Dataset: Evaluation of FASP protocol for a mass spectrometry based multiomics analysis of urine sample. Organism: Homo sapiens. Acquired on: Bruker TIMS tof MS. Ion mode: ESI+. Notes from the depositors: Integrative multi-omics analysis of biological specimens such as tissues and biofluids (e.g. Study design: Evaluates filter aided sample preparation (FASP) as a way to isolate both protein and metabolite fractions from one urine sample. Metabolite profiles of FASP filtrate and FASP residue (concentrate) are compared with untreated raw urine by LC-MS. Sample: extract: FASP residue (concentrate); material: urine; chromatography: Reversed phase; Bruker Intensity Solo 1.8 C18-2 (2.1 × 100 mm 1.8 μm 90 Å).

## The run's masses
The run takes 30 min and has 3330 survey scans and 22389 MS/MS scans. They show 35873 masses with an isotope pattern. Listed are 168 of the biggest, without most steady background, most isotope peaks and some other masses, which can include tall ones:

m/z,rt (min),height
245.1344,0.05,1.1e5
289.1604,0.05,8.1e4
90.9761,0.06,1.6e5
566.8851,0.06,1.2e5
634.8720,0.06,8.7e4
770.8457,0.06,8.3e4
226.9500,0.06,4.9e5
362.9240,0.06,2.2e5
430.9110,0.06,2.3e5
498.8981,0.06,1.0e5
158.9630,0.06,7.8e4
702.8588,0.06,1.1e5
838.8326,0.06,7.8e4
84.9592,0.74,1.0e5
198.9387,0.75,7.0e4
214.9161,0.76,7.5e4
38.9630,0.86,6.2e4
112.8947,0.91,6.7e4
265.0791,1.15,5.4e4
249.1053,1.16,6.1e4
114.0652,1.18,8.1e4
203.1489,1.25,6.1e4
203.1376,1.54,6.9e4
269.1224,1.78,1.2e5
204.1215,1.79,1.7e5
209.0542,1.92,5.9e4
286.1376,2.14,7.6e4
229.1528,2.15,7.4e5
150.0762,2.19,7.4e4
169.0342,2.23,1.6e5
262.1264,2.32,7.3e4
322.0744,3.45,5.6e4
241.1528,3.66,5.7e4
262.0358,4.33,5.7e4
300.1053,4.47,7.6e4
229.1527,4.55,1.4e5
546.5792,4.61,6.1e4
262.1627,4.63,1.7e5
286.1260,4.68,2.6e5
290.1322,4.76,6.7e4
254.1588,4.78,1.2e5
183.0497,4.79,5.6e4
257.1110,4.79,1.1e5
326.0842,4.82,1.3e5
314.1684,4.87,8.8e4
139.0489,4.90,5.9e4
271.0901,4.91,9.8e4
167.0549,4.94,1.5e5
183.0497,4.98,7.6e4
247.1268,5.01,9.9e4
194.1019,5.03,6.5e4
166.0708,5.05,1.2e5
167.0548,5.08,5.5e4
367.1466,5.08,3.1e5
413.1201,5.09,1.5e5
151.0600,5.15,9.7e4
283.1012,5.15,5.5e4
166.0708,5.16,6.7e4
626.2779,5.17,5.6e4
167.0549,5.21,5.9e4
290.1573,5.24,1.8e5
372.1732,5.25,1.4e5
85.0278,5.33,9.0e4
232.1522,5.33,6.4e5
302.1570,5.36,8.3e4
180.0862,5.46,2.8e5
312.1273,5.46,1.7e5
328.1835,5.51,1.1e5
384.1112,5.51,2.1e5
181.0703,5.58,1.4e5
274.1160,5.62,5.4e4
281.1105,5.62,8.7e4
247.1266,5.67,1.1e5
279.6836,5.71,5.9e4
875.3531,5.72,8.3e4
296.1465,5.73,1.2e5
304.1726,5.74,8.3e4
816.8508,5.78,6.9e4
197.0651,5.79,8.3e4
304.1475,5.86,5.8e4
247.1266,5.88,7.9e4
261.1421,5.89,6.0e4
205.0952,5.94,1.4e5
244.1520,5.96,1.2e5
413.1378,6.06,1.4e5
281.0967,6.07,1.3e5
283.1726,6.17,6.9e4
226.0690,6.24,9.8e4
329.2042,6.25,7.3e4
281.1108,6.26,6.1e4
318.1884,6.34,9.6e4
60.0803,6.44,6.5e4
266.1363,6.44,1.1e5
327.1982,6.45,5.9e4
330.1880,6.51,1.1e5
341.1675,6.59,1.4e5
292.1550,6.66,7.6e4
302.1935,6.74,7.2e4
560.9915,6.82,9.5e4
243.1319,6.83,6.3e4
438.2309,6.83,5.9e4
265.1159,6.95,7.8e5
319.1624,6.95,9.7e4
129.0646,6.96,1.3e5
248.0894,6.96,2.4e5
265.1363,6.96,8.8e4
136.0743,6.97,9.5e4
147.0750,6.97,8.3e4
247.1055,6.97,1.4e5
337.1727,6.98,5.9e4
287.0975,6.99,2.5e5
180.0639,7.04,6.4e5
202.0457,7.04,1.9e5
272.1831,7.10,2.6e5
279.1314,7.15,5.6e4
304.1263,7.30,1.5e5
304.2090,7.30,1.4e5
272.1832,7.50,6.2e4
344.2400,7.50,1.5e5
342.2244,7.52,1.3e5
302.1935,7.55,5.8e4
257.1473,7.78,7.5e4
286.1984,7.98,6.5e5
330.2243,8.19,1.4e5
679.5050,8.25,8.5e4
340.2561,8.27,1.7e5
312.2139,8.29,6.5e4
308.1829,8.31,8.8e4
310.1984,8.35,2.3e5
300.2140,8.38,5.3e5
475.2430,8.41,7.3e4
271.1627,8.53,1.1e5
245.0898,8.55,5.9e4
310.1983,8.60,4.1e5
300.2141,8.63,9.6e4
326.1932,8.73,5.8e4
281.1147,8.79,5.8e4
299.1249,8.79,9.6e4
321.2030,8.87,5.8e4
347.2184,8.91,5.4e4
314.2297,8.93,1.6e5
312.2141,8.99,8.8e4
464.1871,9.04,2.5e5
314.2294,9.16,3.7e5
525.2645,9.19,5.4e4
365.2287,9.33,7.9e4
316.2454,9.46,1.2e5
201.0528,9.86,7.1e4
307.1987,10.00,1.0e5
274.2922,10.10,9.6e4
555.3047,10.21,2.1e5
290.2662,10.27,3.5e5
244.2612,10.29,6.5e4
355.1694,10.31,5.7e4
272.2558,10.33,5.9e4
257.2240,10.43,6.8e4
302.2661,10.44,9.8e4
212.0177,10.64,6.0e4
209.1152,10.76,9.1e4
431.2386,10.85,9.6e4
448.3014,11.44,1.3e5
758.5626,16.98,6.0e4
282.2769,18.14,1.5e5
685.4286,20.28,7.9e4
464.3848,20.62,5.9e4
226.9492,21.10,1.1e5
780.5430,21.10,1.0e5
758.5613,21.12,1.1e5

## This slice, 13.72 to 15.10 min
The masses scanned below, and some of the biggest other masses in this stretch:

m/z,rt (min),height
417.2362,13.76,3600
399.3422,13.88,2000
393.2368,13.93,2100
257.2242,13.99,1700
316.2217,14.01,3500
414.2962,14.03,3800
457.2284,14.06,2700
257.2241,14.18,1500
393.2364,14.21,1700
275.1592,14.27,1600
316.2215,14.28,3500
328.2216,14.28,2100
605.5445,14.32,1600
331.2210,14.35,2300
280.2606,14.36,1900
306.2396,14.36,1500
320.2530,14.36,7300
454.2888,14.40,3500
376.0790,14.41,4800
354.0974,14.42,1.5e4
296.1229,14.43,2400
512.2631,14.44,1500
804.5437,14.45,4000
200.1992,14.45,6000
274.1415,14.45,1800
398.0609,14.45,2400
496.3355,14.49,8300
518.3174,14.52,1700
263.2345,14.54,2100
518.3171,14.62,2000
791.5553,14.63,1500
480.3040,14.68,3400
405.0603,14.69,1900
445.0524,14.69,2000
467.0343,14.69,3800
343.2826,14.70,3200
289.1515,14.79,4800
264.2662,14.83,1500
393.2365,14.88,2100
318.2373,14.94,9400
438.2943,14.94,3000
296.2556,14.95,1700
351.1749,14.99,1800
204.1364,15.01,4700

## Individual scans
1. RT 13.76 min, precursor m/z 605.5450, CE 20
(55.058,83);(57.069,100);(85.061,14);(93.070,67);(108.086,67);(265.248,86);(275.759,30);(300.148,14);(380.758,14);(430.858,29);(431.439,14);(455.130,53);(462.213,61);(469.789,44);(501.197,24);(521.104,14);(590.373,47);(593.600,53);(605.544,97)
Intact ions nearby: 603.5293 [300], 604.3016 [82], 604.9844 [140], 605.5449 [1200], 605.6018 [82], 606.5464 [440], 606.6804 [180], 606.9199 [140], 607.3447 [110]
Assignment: Composition C39H73O4+; not identified further. A better scan would help confirm this. Much of the strong signal is not assigned to this ion.

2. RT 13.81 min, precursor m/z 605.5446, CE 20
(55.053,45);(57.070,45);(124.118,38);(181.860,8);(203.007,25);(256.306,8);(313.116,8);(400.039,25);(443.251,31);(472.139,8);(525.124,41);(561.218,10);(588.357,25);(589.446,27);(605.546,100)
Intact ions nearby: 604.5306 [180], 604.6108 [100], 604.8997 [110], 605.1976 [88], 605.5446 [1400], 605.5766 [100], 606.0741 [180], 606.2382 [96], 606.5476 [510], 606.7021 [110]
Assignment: Ion formula probably C39H73O4+. Much of the strong signal is not assigned to this ion.

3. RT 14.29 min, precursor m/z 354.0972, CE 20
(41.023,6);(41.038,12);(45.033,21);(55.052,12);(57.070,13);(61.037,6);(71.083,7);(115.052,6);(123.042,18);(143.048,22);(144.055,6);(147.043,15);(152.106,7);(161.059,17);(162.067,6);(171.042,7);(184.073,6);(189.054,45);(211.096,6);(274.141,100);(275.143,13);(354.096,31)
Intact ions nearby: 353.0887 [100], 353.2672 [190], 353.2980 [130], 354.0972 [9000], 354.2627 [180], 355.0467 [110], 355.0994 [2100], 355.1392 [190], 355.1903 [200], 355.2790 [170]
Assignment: C16H20NO6S+; most likely C16H19NO6S as [M+H]+. No structure assigned. Estimated probability 0.91.
Candidates for C16H19NO6S [M+H]+, with the chance of each:
0.07 O=C(C=CC=Cc1ccc(O)c(OS(=O)(=O)O)c1)N1CCCCC1 (in silico)
0.04 O=C(C=CC=Cc1ccc(OS(=O)(=O)O)c(O)c1)N1CCCCC1 (in silico)
0.89 other

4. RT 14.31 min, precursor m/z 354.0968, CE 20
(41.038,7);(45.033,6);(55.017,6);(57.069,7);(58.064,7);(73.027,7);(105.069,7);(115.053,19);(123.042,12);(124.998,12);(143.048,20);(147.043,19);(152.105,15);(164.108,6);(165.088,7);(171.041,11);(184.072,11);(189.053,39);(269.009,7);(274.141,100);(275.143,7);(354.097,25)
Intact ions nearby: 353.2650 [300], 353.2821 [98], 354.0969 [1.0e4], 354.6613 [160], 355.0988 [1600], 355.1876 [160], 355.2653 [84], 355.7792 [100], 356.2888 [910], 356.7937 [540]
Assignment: C16H20NO6S+; most likely C16H19NO6S as [M+H]+. No structure assigned. Estimated probability 0.89.

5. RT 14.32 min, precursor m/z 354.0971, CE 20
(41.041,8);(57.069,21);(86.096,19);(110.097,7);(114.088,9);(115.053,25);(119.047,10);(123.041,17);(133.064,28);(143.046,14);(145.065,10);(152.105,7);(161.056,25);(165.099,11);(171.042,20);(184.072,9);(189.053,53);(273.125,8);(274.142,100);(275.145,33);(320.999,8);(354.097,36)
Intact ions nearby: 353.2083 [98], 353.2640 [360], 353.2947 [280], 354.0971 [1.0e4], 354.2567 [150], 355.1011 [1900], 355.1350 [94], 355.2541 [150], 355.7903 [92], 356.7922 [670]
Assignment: C16H20NO6S+; most likely C16H19NO6S as [M+H]+. No structure assigned. Estimated probability 0.90.
Candidates for C16H19NO6S [M+H]+, with the chance of each:
0.07 O=C(C=CC=Cc1ccc(O)c(OS(=O)(=O)O)c1)N1CCCCC1 (in silico)
0.04 O=C(C=CC=Cc1ccc(OS(=O)(=O)O)c(O)c1)N1CCCCC1 (in silico)
0.89 other

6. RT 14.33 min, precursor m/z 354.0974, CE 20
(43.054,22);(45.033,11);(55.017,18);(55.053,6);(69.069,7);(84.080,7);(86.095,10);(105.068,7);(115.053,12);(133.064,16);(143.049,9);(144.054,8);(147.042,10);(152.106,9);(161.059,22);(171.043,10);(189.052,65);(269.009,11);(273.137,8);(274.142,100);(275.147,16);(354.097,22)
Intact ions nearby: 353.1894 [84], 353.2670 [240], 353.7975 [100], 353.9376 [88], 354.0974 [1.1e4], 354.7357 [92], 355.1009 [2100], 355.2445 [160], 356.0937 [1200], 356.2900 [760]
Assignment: Peaks explained: 274.142 C16H20NO3+, 161.059 C10H9O2+, 133.064 C9H9O+, 115.053 C9H7+, 55.017 C3H3O+, 43.054 C3H7+. C16H20NO6S+; most likely C16H19NO6S as [M+H]+. No structure assigned. Estimated probability 0.94.
Candidates for C16H19NO6S [M+H]+, with the chance of each:
0.08 O=C(C=CC=Cc1ccc(O)c(OS(=O)(=O)O)c1)N1CCCCC1 (in silico)
0.07 O=C(C=CC=Cc1ccc(OS(=O)(=O)O)c(O)c1)N1CCCCC1 (in silico)
0.85 other

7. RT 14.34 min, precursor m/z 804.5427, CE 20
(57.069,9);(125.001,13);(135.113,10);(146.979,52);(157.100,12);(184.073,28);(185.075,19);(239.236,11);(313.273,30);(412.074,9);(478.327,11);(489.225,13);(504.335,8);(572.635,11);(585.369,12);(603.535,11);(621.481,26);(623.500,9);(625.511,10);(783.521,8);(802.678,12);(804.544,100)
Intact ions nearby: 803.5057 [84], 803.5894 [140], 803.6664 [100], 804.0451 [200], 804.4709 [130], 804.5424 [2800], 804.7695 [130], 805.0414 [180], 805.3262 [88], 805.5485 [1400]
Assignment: Ion formula probably C46H79NO8P+. A better scan would help confirm this.

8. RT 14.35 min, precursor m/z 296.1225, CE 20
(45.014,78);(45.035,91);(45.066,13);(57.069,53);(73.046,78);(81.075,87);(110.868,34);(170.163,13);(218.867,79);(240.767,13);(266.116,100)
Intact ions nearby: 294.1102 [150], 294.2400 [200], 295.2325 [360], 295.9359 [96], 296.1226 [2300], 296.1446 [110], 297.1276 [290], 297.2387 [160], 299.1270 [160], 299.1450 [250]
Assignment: Fragments with one fitting formula: 57.069 C4H9+.

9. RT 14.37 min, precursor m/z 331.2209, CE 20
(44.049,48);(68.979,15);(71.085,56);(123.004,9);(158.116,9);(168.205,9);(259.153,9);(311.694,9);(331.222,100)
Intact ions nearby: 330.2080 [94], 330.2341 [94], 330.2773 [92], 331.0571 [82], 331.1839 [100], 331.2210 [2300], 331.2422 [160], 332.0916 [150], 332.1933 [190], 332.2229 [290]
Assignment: Fragments with one fitting formula: 71.085 C5H11+, 44.049 C2H6N+.

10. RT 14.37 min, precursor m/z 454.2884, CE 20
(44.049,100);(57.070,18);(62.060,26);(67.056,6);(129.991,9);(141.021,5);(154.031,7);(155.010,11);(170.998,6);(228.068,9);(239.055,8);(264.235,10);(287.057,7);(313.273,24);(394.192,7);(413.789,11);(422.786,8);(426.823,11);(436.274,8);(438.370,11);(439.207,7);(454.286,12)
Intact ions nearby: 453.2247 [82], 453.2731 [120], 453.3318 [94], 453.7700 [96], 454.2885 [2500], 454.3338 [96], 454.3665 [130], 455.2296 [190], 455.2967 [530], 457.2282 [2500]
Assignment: Ion formula probably C21H45NO7P+. Estimated probability 0.57.

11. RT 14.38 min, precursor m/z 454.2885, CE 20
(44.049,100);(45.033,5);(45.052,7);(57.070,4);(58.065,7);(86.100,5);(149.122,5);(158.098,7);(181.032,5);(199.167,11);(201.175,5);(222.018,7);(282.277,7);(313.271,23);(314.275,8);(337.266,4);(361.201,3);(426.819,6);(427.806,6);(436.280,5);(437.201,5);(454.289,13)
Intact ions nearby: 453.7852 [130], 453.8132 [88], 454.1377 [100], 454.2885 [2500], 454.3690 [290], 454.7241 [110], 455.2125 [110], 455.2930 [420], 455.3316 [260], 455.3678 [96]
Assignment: Assigned ions: 313.271 C19H37O3+, 44.049 C2H6N+. Tentatively the lipid LPE 16:0 (C21H44NO7P, [M+H]+). Estimated probability 0.57.

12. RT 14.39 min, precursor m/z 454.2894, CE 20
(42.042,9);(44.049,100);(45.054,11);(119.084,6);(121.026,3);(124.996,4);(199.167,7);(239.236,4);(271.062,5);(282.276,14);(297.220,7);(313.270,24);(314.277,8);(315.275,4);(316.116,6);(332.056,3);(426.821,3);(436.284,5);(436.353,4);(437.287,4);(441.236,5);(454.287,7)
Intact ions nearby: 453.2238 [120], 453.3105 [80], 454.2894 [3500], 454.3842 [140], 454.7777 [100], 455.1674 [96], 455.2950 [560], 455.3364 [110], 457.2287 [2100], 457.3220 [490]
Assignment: Tentatively the lipid LPE 16:0 (C21H44NO7P, [M+H]+). A better scan would help confirm this. Estimated probability 0.53.

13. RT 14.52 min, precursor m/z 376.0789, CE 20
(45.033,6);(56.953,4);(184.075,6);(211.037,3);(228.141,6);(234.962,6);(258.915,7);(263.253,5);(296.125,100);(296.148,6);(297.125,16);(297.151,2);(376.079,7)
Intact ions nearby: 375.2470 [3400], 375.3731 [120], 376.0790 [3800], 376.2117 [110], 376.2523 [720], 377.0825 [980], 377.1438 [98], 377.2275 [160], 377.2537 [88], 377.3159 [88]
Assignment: This mass peaks at the same time as that of scan 3, and the two masses fit one molecule, C16H19NO6S, as [M+H]+ there and [M+Na]+ here. That would make the ion C16H19NNaO6S+.

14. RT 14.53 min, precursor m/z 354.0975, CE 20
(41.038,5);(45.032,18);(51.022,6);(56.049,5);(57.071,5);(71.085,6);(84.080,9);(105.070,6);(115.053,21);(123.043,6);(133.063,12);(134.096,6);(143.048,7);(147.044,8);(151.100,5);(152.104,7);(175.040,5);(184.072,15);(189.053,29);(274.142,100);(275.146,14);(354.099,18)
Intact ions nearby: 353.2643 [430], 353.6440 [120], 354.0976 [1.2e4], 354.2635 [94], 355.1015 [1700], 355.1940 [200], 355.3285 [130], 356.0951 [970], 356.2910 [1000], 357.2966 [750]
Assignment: Assigned product ions: 274.142 C16H20NO3+, 189.053 C11H9O3+, 115.053 C9H7+, 45.032 C2H5O+. C16H20NO6S+; most likely C16H19NO6S as [M+H]+. No structure assigned. Estimated probability 0.92.
Candidates for C16H19NO6S [M+H]+, with the chance of each:
0.07 O=C(C=CC=Cc1ccc(O)c(OS(=O)(=O)O)c1)N1CCCCC1 (in silico)
0.04 O=C(C=CC=Cc1ccc(OS(=O)(=O)O)c(O)c1)N1CCCCC1 (in silico)
0.89 other

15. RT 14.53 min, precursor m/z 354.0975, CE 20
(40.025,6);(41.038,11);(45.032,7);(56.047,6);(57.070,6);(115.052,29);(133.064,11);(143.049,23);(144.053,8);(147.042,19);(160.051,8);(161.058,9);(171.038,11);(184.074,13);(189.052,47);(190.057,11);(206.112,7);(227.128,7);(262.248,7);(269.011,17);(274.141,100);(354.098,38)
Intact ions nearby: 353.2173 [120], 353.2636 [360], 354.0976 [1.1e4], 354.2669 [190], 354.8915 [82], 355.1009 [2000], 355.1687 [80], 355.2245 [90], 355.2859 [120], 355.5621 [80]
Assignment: C16H20NO6S+; most likely C16H19NO6S as [M+H]+. No structure assigned. Estimated probability 0.91.
Candidates for C16H19NO6S [M+H]+, with the chance of each:
0.07 O=C(C=CC=Cc1ccc(O)c(OS(=O)(=O)O)c1)N1CCCCC1 (in silico)
0.04 O=C(C=CC=Cc1ccc(OS(=O)(=O)O)c(O)c1)N1CCCCC1 (in silico)
0.89 other

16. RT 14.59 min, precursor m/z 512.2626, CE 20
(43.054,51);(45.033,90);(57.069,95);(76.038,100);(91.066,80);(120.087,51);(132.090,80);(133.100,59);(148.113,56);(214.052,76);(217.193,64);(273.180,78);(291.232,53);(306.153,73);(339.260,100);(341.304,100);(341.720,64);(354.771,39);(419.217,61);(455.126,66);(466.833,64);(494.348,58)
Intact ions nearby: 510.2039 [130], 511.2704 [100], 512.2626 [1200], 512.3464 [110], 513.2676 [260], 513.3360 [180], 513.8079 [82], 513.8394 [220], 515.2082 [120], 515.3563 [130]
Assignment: Fragments with one fitting formula: 133.100 C10H13+, 45.033 C2H5O+, 43.054 C3H7+.

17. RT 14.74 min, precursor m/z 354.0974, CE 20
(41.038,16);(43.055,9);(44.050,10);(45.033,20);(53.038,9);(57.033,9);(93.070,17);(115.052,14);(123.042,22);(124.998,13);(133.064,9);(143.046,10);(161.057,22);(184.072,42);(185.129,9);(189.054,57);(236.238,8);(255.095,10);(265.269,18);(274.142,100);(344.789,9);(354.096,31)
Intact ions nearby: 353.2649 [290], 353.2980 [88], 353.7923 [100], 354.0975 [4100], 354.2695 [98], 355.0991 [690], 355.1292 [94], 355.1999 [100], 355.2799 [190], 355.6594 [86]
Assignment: Precursor loses SO3 to 274.142. Fragments with one fitting formula: 57.033 C3H5O+, 53.038 C4H5+, 45.033 C2H5O+, 44.050 C2H6N+, 41.038 C3H5+.

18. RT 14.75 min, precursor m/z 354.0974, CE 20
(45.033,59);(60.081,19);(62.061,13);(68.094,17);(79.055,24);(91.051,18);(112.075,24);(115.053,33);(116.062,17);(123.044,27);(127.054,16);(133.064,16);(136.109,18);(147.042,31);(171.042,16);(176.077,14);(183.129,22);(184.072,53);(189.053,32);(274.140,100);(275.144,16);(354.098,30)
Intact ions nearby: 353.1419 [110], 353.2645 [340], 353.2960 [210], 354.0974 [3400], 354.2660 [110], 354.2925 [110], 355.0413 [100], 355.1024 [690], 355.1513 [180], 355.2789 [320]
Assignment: Fragments with one fitting formula: 123.044 C7H7O2+, 112.075 C6H10NO+, 60.081 C3H10N+.

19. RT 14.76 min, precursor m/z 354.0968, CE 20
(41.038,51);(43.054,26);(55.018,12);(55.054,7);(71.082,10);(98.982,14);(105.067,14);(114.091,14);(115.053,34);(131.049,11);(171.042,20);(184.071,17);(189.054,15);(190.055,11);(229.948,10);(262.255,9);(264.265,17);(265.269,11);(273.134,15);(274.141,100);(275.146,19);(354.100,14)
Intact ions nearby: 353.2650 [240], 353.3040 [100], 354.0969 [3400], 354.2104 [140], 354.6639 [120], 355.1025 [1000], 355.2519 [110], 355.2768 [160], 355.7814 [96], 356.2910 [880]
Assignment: C16H20NO6S+; most likely C16H19NO6S as [M+H]+. No structure assigned. A better scan would help confirm this. Estimated probability 0.88.

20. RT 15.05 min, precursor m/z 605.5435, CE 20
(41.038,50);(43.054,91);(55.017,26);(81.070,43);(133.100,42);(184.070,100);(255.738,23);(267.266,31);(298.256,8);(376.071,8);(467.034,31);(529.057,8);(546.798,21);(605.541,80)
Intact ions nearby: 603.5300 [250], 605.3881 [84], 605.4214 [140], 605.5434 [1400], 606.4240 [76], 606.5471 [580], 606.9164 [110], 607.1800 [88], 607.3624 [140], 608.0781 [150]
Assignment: Fragments with one fitting formula: 133.100 C10H13+, 55.017 C3H3O+, 43.054 C3H7+, 41.038 C3H5+.

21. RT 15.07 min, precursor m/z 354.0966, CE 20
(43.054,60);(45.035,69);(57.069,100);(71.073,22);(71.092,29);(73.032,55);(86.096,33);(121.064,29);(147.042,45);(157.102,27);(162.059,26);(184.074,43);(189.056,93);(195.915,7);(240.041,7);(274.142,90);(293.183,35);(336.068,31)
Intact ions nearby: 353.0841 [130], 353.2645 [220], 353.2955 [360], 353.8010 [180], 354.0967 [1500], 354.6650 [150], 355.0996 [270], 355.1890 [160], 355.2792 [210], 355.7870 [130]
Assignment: Precursor loses SO3 to 274.142. Fragments with one fitting formula: 121.064 C8H9O+, 43.054 C3H7+.

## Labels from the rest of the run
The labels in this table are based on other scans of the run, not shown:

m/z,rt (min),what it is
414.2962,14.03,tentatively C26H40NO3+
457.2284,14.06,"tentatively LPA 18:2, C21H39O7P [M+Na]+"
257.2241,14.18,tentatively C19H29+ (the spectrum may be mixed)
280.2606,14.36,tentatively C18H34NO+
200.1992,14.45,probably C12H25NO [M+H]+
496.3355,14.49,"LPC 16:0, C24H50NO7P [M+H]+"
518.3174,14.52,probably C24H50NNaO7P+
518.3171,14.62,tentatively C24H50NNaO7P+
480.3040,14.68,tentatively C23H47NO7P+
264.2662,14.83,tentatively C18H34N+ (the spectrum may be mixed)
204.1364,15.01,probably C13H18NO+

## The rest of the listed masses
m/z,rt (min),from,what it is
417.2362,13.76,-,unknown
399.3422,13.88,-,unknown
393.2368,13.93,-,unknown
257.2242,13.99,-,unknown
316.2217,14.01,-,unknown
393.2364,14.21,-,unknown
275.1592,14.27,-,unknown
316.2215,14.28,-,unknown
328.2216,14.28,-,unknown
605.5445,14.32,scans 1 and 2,probably C39H73O4+ (the spectrum may be mixed)
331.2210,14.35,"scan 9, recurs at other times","unknown (perhaps background, or a peak's tail)"
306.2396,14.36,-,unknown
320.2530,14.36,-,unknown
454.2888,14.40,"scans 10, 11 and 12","tentatively LPE 16:0, C21H44NO7P [M+H]+"
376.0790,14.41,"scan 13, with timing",probably [M+Na]+ of the molecule that gives 354.0974 (C16H19NO6S)
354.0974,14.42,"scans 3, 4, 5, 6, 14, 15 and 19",probably C16H19NO6S [M+H]+
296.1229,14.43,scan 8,unknown
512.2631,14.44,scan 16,unknown
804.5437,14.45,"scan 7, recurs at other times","tentatively C46H79NO8P+ (perhaps background, or a peak's tail)"
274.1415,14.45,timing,probably an in-source fragment of the molecule that gives 354.0974 (C16H19NO6S)
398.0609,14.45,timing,probably [M+2Na-H]+ of the molecule that gives 354.0974 (C16H19NO6S)
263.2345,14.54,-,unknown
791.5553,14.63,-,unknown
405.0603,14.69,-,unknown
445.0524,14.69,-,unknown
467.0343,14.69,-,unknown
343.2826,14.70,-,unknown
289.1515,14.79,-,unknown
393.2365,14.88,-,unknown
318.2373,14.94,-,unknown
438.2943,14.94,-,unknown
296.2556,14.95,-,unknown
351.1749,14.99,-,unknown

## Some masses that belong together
- At 14.42 min, 4 masses probably come from one molecule, C16H19NO6S: 354.0974 [M+H]+, 376.0790 [M+Na]+, 398.0609 [M+2Na-H]+ and 274.1415 fragment.